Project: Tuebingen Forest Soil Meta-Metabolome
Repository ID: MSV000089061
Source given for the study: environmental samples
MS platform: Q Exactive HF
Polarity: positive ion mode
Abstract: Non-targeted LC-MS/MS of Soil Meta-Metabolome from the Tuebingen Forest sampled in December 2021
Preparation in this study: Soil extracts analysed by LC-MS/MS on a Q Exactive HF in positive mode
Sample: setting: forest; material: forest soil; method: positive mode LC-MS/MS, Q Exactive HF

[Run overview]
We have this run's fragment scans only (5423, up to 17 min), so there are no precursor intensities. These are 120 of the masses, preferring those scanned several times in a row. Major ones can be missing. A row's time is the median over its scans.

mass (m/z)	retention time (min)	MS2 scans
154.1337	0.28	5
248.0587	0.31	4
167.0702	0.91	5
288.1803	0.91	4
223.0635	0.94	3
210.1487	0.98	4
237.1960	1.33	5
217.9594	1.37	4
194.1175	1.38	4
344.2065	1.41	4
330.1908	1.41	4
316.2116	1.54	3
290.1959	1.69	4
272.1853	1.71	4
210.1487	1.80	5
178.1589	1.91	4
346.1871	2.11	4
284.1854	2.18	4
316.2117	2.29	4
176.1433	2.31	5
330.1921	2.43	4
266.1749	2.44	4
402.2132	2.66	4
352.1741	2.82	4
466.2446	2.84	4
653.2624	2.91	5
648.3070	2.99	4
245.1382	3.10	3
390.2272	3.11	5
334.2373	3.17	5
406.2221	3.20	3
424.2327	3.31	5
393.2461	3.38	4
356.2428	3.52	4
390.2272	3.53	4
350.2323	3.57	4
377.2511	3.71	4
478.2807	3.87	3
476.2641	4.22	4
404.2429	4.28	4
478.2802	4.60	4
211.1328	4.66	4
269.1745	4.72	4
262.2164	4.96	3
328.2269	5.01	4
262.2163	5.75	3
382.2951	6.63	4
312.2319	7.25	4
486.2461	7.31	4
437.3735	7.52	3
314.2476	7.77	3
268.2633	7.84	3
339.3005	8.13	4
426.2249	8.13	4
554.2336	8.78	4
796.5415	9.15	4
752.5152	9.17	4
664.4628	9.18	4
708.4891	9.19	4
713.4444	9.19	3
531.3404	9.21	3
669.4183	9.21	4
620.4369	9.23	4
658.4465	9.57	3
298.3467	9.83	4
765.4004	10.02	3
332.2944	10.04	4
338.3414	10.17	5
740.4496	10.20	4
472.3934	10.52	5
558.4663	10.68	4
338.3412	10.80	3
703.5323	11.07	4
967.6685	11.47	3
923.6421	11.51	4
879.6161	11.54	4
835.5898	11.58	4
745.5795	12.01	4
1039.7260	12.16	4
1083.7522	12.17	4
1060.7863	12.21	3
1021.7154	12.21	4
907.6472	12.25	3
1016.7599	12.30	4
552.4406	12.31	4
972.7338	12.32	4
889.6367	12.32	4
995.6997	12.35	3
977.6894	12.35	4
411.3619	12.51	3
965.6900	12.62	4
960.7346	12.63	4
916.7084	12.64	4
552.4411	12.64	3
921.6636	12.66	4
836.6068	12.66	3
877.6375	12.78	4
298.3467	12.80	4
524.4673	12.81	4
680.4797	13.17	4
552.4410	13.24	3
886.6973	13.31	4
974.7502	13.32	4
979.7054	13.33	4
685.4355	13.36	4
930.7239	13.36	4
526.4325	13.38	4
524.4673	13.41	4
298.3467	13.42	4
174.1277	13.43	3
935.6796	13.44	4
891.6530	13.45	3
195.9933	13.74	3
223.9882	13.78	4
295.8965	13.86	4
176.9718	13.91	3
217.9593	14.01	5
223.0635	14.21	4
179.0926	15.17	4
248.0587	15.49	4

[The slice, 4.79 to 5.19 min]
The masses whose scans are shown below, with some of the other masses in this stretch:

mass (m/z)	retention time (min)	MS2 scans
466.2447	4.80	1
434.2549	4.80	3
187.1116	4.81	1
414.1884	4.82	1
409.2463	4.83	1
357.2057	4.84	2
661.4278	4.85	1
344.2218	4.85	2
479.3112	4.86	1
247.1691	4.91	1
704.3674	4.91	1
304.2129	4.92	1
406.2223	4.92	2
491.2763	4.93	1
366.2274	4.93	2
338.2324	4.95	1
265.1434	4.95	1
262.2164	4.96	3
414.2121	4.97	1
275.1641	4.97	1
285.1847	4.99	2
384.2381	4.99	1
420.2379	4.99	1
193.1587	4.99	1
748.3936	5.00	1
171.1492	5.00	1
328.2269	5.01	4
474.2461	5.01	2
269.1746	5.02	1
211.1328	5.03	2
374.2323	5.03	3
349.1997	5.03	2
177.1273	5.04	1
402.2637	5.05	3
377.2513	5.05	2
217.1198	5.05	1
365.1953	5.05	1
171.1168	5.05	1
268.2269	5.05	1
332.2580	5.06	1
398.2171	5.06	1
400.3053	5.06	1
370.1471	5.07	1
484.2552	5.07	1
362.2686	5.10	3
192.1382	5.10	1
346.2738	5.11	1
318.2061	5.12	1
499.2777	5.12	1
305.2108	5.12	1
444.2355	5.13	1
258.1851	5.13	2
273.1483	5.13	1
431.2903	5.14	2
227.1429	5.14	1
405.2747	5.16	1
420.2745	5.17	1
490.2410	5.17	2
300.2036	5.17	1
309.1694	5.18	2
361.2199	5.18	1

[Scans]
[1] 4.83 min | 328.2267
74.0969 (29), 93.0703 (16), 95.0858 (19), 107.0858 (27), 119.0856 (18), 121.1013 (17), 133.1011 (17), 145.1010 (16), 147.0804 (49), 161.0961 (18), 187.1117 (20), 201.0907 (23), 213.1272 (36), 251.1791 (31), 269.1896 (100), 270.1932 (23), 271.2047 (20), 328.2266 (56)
The ion is C21H30NO2+. Another ion of the same compound would help confirm this.
Assigned peaks:
m/z 328.2266 C21H30NO2+ (precursor)
m/z 269.1896 C19H25O+ (loss of C2H5NO)
m/z 251.1791 C19H23+ (loss of C2H7NO2)
m/z 213.1272 C15H17O+
m/z 201.0907 C13H13O2+
m/z 187.1117 C13H15O+
m/z 161.0961 C11H13O+
m/z 147.0804 C10H11O+
m/z 119.0856 C9H11+
m/z 107.0858 C8H11+
m/z 95.0858 C7H11+
m/z 93.0703 C7H9+
m/z 74.0969 C4H12N+

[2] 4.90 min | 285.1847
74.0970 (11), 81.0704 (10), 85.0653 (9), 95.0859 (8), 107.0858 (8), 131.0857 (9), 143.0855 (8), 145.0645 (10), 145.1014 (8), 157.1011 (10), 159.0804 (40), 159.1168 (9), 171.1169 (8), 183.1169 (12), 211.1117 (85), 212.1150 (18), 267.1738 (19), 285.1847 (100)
The ion is C19H25O2+.
Assigned peaks:
m/z 285.1847 C19H25O2+ (precursor)
m/z 267.1738 C19H23O+ (loss of H2O)
m/z 211.1117 C15H15O+ (loss of C4H10O)
m/z 183.1169 C14H15+
m/z 159.0804 C11H11O+
m/z 145.0645 C10H9O+
m/z 143.0855 C11H11+
m/z 107.0858 C8H11+
m/z 95.0859 C7H11+
m/z 85.0653 C5H9O+
m/z 81.0704 C6H9+

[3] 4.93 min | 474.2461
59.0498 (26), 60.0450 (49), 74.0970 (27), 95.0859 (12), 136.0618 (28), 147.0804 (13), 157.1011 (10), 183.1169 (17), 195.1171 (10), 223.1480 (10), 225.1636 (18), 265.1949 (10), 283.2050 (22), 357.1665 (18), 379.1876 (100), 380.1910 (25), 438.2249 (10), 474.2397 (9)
Tentative composition C24H37NNaO7+. Another ion of the same compound would help confirm this.
Assigned peaks:
m/z 265.1949 C20H25+
m/z 225.1636 C17H21+
m/z 223.1480 C17H19+
m/z 195.1171 C15H15+
m/z 183.1169 C14H15+
m/z 147.0804 C10H11O+
m/z 95.0859 C7H11+
m/z 74.0970 C4H12N+
m/z 60.0450 C2H6NO+
m/z 59.0498 C3H7O+

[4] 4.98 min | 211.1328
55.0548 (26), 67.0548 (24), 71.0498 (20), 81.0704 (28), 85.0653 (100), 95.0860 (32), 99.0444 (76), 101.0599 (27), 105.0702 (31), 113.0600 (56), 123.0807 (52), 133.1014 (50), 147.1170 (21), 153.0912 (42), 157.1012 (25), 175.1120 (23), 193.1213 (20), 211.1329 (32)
The ion is C12H19O3+.
Assigned peaks:
m/z 211.1329 C12H19O3+ (precursor)
m/z 175.1120 C12H15O+ (loss of 2 H2O)
m/z 153.0912 C9H13O2+ (loss of C3H6O)
m/z 123.0807 C8H11O+ (loss of C4H8O2)
m/z 113.0600 C6H9O2+ (loss of C6H10O)
m/z 105.0702 C8H9+
m/z 101.0599 C5H9O2+
m/z 99.0444 C5H7O2+
m/z 95.0860 C7H11+
m/z 85.0653 C5H9O+
m/z 81.0704 C6H9+
m/z 71.0498 C4H7O+
m/z 67.0548 C5H7+
m/z 55.0548 C4H7+

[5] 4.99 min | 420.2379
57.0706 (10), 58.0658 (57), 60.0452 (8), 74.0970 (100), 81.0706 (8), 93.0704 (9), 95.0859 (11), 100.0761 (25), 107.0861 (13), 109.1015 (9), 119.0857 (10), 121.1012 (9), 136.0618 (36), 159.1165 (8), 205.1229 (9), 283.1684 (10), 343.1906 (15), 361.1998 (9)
Low-mass fragments fit 119.0857 C9H11+, 109.1015 C8H13+, 107.0861 C8H11+, 100.0761 C5H10NO+, 95.0859 C7H11+, 93.0704 C7H9+.

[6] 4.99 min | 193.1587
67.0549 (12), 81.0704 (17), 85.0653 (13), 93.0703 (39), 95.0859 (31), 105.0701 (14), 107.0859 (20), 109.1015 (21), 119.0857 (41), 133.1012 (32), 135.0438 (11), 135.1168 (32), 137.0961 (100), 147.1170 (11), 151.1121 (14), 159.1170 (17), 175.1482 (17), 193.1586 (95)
The ion is C13H21O+.
Assigned peaks:
m/z 193.1586 C13H21O+ (precursor)
m/z 175.1482 C13H19+ (loss of H2O)
m/z 151.1121 C10H15O+ (loss of C3H6)
m/z 137.0961 C9H13O+ (loss of C4H8)
m/z 119.0857 C9H11+ (loss of C4H10O)
m/z 109.1015 C8H13+ (loss of C5H8O)
m/z 107.0859 C8H11+ (loss of C5H10O)
m/z 105.0701 C8H9+ (loss of C5H12O)
m/z 95.0859 C7H11+ (loss of C6H10O)
m/z 93.0703 C7H9+
m/z 85.0653 C5H9O+
m/z 81.0704 C6H9+
m/z 67.0549 C5H7+
Structure candidates, most likely first:
Ionone, CC(=O)C=CC1C(C)=CCCC1(C)C as [M+H]+ (0.15)
2-(3-hydroxy-3-methylbutyl)-4,4-dimethylcyclohex-2-en-1-one, CC(C)(O)CCC1=CC(C)(C)CCC1=O as [M+H-H2O]+ (0.04)
2-butyl-4,4-dimethyl-6-methylidenecyclohex-2-en-1-one, C=C1CC(C)(C)C=C(CCCC)C1=O as [M+H]+ (0.03)
something else (0.78)

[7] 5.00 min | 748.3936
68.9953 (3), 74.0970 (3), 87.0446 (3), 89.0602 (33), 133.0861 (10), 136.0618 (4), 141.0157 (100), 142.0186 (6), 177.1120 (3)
Low-mass fragments fit 89.0602 C4H9O2+.

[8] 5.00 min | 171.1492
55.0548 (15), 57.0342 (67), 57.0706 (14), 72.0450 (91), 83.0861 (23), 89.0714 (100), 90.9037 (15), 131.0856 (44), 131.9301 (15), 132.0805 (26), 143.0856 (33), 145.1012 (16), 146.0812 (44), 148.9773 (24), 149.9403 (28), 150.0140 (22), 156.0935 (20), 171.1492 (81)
Ion C9H19N2O+, likely [M+H]+ of C9H18N2O; structure open.

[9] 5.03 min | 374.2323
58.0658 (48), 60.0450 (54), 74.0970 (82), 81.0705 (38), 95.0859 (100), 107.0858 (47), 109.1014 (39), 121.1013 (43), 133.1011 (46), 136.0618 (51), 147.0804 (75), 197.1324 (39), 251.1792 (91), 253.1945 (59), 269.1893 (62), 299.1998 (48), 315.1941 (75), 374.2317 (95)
The ion is C22H32NO4+.
Assigned peaks:
m/z 374.2317 C22H32NO4+ (precursor)
m/z 253.1945 C19H25+
m/z 251.1792 C19H23+
m/z 197.1324 C15H17+
m/z 147.0804 C10H11O+
m/z 109.1014 C8H13+
m/z 107.0858 C8H11+
m/z 95.0859 C7H11+
m/z 81.0705 C6H9+
m/z 74.0970 C4H12N+
m/z 60.0450 C2H6NO+
m/z 58.0658 C3H8N+

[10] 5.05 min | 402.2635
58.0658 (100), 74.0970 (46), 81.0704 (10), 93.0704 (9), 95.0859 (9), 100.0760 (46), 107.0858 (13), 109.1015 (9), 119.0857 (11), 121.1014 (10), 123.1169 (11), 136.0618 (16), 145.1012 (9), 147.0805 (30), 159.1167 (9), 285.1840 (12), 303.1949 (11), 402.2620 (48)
Tentative composition C24H36NO4+.
Assigned peaks:
m/z 402.2620 C24H36NO4+ (precursor)
m/z 303.1949 C19H27O3+ (loss of C5H9NO)
m/z 147.0805 C10H11O+
m/z 119.0857 C9H11+
m/z 109.1015 C8H13+
m/z 107.0858 C8H11+
m/z 100.0760 C5H10NO+
m/z 95.0859 C7H11+
m/z 93.0704 C7H9+
m/z 81.0704 C6H9+
m/z 74.0970 C4H12N+
m/z 58.0658 C3H8N+

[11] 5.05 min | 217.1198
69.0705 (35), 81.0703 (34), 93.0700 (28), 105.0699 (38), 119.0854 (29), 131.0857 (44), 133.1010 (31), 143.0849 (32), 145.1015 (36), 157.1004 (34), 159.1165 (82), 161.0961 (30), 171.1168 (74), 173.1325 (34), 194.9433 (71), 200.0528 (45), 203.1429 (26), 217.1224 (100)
The ion is C14H17O2+.
Assigned peaks:
m/z 217.1224 C14H17O2+ (precursor)
m/z 161.0961 C11H13O+ (loss of C3H4O)
m/z 143.0849 C11H11+ (loss of C3H6O2)
m/z 119.0854 C9H11+ (loss of C5H6O2)
m/z 105.0699 C8H9+
m/z 93.0700 C7H9+
m/z 81.0703 C6H9+
m/z 69.0705 C5H9+

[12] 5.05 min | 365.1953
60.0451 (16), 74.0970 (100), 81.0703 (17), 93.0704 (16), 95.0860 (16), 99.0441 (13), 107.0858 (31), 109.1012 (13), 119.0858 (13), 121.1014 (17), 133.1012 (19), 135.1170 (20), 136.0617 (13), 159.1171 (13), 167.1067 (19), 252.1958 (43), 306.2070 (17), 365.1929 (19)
Ion C20H29O6+, likely [M+H]+ of C20H28O6; structure open.
Assigned peaks:
m/z 365.1929 C20H29O6+ (precursor)
m/z 167.1067 C10H15O2+
m/z 119.0858 C9H11+
m/z 109.1012 C8H13+
m/z 107.0858 C8H11+
m/z 99.0441 C5H7O2+
m/z 95.0860 C7H11+
m/z 93.0704 C7H9+
m/z 81.0703 C6H9+

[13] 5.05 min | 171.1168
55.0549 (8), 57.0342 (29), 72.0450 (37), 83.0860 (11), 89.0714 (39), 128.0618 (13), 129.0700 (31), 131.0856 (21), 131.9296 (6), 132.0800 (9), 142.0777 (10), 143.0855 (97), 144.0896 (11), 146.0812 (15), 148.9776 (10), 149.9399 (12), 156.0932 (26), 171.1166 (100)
The ion is C13H15+.
Assigned peaks:
m/z 156.0932 C12H12+•
m/z 143.0855 C11H11+ (loss of C2H4)
m/z 142.0777 C11H10+•
m/z 129.0700 C10H9+ (loss of C3H6)
m/z 128.0618 C10H8+•
m/z 83.0860 C6H11+ (loss of C7H4)
m/z 55.0549 C4H7+

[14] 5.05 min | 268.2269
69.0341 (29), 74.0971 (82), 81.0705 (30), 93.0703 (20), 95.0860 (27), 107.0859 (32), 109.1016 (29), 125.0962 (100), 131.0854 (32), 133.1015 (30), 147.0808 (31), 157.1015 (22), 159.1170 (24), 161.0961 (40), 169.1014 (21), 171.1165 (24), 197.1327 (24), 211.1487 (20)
Tentative composition C16H30NO2+.
Assigned peaks:
m/z 147.0808 C10H11O+
m/z 125.0962 C8H13O+
m/z 109.1016 C8H13+
m/z 107.0859 C8H11+
m/z 95.0860 C7H11+
m/z 93.0703 C7H9+
m/z 81.0705 C6H9+
m/z 69.0341 C4H5O+

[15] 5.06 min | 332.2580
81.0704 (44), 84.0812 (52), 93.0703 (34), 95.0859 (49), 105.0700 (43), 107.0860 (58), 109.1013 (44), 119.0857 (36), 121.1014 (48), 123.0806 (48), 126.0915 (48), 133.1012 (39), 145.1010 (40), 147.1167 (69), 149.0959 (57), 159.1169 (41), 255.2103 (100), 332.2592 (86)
Ion C21H34NO2+, likely [M+H]+ of C21H33NO2; structure open.
Assigned peaks:
m/z 332.2592 C21H34NO2+ (precursor)
m/z 255.2103 C19H27+ (loss of C2H7NO2)
m/z 149.0959 C10H13O+
m/z 126.0915 C7H12NO+
m/z 123.0806 C8H11O+
m/z 119.0857 C9H11+
m/z 109.1013 C8H13+
m/z 107.0860 C8H11+
m/z 105.0700 C8H9+
m/z 95.0859 C7H11+
m/z 93.0703 C7H9+
m/z 84.0812 C5H10N+
m/z 81.0704 C6H9+
Structure candidates for C21H33NO2 [M+H]+, most likely first:
C=C1CC23CCC4C(C)(NC(C)=O)CCCC4(C)C2CCC1(O)C3 (0.24)
something else (0.76)

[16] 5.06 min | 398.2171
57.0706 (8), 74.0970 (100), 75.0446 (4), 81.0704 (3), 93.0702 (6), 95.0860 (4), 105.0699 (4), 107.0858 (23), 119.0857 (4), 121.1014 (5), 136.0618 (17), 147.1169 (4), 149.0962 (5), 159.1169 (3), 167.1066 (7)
The ion is C20H32NO7+.
Assigned peaks:
m/z 167.1066 C10H15O2+
m/z 149.0962 C10H13O+
m/z 107.0858 C8H11+
m/z 93.0702 C7H9+
m/z 75.0446 C3H7O2+
m/z 57.0706 C4H9+

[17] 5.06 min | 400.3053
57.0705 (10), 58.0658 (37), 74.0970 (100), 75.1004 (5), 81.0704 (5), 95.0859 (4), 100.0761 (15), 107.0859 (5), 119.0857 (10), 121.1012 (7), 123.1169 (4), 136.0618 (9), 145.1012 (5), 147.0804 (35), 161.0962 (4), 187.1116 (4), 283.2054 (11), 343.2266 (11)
Tentative composition C22H42NO5+.
Assigned peaks:
m/z 283.2054 C20H27O+
m/z 187.1116 C13H15O+
m/z 161.0962 C11H13O+
m/z 147.0804 C10H11O+
m/z 119.0857 C9H11+
m/z 107.0859 C8H11+
m/z 100.0761 C5H10NO+
m/z 95.0859 C7H11+
m/z 81.0704 C6H9+
m/z 74.0970 C4H12N+
m/z 58.0658 C3H8N+
m/z 57.0705 C4H9+

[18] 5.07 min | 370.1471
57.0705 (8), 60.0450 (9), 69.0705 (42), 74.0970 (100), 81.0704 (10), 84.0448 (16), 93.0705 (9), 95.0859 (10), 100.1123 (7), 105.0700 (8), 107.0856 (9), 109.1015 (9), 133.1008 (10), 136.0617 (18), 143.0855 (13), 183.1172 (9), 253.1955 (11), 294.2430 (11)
Low-mass fragments fit 143.0855 C11H11+, 109.1015 C8H13+, 107.0856 C8H11+, 105.0700 C8H9+, 100.1123 C6H14N+, 95.0859 C7H11+, 84.0448 C4H6NO+, 81.0704 C6H9+.

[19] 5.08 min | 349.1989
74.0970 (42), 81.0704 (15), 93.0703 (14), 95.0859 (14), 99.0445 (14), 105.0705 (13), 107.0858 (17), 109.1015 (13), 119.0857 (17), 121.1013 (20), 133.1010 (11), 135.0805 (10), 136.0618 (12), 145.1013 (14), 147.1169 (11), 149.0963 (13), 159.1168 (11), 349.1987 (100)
Low-mass fragments fit 149.0963 C10H13O+, 135.0805 C9H11O+, 119.0857 C9H11+, 109.1015 C8H13+, 107.0858 C8H11+, 105.0705 C8H9+, 99.0445 C5H7O2+, 95.0859 C7H11+, 93.0703 C7H9+, 81.0704 C6H9+.

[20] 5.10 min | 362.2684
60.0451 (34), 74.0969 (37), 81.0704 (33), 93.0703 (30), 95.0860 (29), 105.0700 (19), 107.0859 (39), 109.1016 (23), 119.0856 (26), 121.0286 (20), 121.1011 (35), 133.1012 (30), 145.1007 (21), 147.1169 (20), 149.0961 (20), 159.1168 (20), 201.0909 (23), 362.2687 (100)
The ion is C22H36NO3+.
Assigned peaks:
m/z 362.2687 C22H36NO3+ (precursor)
m/z 149.0961 C10H13O+
m/z 121.0286 C7H5O2+
m/z 119.0856 C9H11+
m/z 109.1016 C8H13+
m/z 107.0859 C8H11+
m/z 105.0700 C8H9+
m/z 95.0860 C7H11+
m/z 93.0703 C7H9+
m/z 81.0704 C6H9+
m/z 74.0969 C4H12N+
m/z 60.0451 C2H6NO+

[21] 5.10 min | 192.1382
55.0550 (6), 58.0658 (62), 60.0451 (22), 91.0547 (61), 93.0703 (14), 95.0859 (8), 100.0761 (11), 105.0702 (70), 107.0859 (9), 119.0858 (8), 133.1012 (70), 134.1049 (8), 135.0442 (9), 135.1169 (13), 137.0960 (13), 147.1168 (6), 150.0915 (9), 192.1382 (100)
Ion C12H18NO+, likely [M+H]+ of C12H17NO; structure open.
Assigned peaks:
m/z 192.1382 C12H18NO+ (precursor)
m/z 150.0915 C9H12NO+ (loss of C3H6)
m/z 137.0960 C9H13O+ (loss of C3H5N)
m/z 119.0858 C9H11+ (loss of C3H7NO)
m/z 107.0859 C8H11+ (loss of C4H7NO)
m/z 105.0702 C8H9+ (loss of C4H9NO)
m/z 100.0761 C5H10NO+ (loss of C7H8)
m/z 95.0859 C7H11+ (loss of C5H7NO)
m/z 93.0703 C7H9+ (loss of C5H9NO)
m/z 91.0547 C7H7+
m/z 60.0451 C2H6NO+
m/z 58.0658 C3H8N+
m/z 55.0550 C4H7+

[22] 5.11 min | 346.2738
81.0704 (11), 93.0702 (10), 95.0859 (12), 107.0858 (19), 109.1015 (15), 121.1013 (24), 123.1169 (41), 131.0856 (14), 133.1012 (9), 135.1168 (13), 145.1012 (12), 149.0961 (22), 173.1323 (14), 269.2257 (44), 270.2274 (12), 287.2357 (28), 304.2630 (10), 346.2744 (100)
The ion is C22H36NO2+. Likely class: Prenol lipids.
Assigned peaks:
m/z 346.2744 C22H36NO2+ (precursor)
m/z 304.2630 C20H34NO+ (loss of C2H2O)
m/z 149.0961 C10H13O+
m/z 109.1015 C8H13+
m/z 107.0858 C8H11+
m/z 95.0859 C7H11+
m/z 93.0702 C7H9+
m/z 81.0704 C6H9+

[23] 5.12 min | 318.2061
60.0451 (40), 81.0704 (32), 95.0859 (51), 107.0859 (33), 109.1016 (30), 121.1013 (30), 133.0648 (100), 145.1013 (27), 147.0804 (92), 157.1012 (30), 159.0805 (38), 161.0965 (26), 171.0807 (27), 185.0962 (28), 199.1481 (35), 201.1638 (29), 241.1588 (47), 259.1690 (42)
The ion is C19H28NO3+.
Assigned peaks:
m/z 259.1690 C17H23O2+ (loss of C2H5NO)
m/z 241.1588 C17H21O+ (loss of C2H7NO2)
m/z 201.1638 C15H21+
m/z 199.1481 C15H19+
m/z 185.0962 C13H13O+
m/z 171.0807 C12H11O+
m/z 161.0965 C11H13O+
m/z 159.0805 C11H11O+
m/z 147.0804 C10H11O+
m/z 133.0648 C9H9O+
m/z 109.1016 C8H13+
m/z 107.0859 C8H11+
m/z 95.0859 C7H11+
m/z 81.0704 C6H9+

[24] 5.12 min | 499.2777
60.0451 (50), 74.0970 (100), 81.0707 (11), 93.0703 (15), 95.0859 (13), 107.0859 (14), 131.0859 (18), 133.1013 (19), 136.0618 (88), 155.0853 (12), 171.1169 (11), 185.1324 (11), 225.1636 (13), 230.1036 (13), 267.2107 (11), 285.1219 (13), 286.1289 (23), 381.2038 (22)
Low-mass fragments fit 155.0853 C12H11+, 107.0859 C8H11+, 95.0859 C7H11+, 93.0703 C7H9+.

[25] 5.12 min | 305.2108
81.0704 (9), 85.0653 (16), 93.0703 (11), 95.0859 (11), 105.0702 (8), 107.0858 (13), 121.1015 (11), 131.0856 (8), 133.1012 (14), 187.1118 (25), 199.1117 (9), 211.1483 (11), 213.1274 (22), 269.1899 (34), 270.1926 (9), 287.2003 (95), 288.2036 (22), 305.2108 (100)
Ion C19H29O3+, likely [M+H]+ of C19H28O3; structure open.
Assigned peaks:
m/z 305.2108 C19H29O3+ (precursor)
m/z 287.2003 C19H27O2+ (loss of H2O)
m/z 269.1899 C19H25O+ (loss of 2 H2O)
m/z 211.1483 C16H19+
m/z 187.1118 C13H15O+
m/z 107.0858 C8H11+
m/z 105.0702 C8H9+
m/z 95.0859 C7H11+
m/z 93.0703 C7H9+
m/z 85.0653 C5H9O+
m/z 81.0704 C6H9+

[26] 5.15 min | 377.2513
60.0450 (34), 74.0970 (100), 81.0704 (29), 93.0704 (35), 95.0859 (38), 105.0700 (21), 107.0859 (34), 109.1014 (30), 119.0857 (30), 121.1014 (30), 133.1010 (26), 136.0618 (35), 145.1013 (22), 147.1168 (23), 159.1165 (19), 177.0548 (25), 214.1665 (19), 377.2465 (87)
Tentative composition C22H34NO4+. What was isolated is the M+1 isotope of that ion.

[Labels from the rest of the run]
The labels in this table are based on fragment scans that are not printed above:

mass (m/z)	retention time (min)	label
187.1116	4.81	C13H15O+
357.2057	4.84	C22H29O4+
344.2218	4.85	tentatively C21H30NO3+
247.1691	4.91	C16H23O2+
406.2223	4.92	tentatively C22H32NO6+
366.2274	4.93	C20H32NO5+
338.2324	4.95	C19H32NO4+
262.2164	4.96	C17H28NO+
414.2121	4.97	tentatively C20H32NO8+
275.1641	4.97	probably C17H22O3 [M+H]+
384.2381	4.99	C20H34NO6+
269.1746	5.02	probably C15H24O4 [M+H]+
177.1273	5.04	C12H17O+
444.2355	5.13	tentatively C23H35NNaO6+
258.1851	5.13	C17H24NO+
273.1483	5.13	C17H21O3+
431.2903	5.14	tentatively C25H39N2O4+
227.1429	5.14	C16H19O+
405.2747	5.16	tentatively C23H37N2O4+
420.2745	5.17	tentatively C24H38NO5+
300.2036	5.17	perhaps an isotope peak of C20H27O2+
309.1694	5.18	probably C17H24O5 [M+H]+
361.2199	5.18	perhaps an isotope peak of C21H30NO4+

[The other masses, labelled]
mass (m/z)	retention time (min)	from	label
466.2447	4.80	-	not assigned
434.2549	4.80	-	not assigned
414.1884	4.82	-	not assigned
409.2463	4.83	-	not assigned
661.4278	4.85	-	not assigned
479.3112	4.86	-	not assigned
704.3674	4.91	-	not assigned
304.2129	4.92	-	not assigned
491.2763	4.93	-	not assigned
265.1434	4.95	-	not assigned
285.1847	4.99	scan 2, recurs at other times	C19H25O2+ (perhaps background, or a peak's tail)
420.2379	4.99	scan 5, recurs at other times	not assigned (perhaps background, or a peak's tail)
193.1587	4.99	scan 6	C13H21O+
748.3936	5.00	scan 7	not assigned
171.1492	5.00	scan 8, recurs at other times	probably C9H18N2O [M+H]+ (perhaps background, or a peak's tail)
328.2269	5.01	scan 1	probably C21H30NO2+
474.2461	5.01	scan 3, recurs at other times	tentatively C24H37NNaO7+ (perhaps background, or a peak's tail)
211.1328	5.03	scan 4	C12H19O3+
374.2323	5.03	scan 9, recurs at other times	C22H32NO4+ (perhaps background, or a peak's tail)
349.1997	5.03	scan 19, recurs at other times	not assigned (perhaps background, or a peak's tail)
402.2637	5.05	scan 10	tentatively C24H36NO4+
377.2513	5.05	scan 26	perhaps an isotope peak of C22H34NO4+
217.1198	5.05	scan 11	C14H17O2+
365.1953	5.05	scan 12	probably C20H28O6 [M+H]+
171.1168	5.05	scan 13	C13H15+
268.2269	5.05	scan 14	tentatively C16H30NO2+
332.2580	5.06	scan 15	probably C21H33NO2 [M+H]+
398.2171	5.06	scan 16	C20H32NO7+
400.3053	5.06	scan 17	tentatively C22H42NO5+
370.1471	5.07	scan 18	not assigned
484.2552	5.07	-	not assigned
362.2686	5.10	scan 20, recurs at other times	C22H36NO3+ (perhaps background, or a peak's tail)
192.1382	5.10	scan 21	probably C12H17NO [M+H]+
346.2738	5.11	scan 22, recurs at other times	C22H36NO2+ (perhaps background, or a peak's tail)
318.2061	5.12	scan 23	C19H28NO3+
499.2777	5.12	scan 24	not assigned
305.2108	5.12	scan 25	probably C19H28O3 [M+H]+
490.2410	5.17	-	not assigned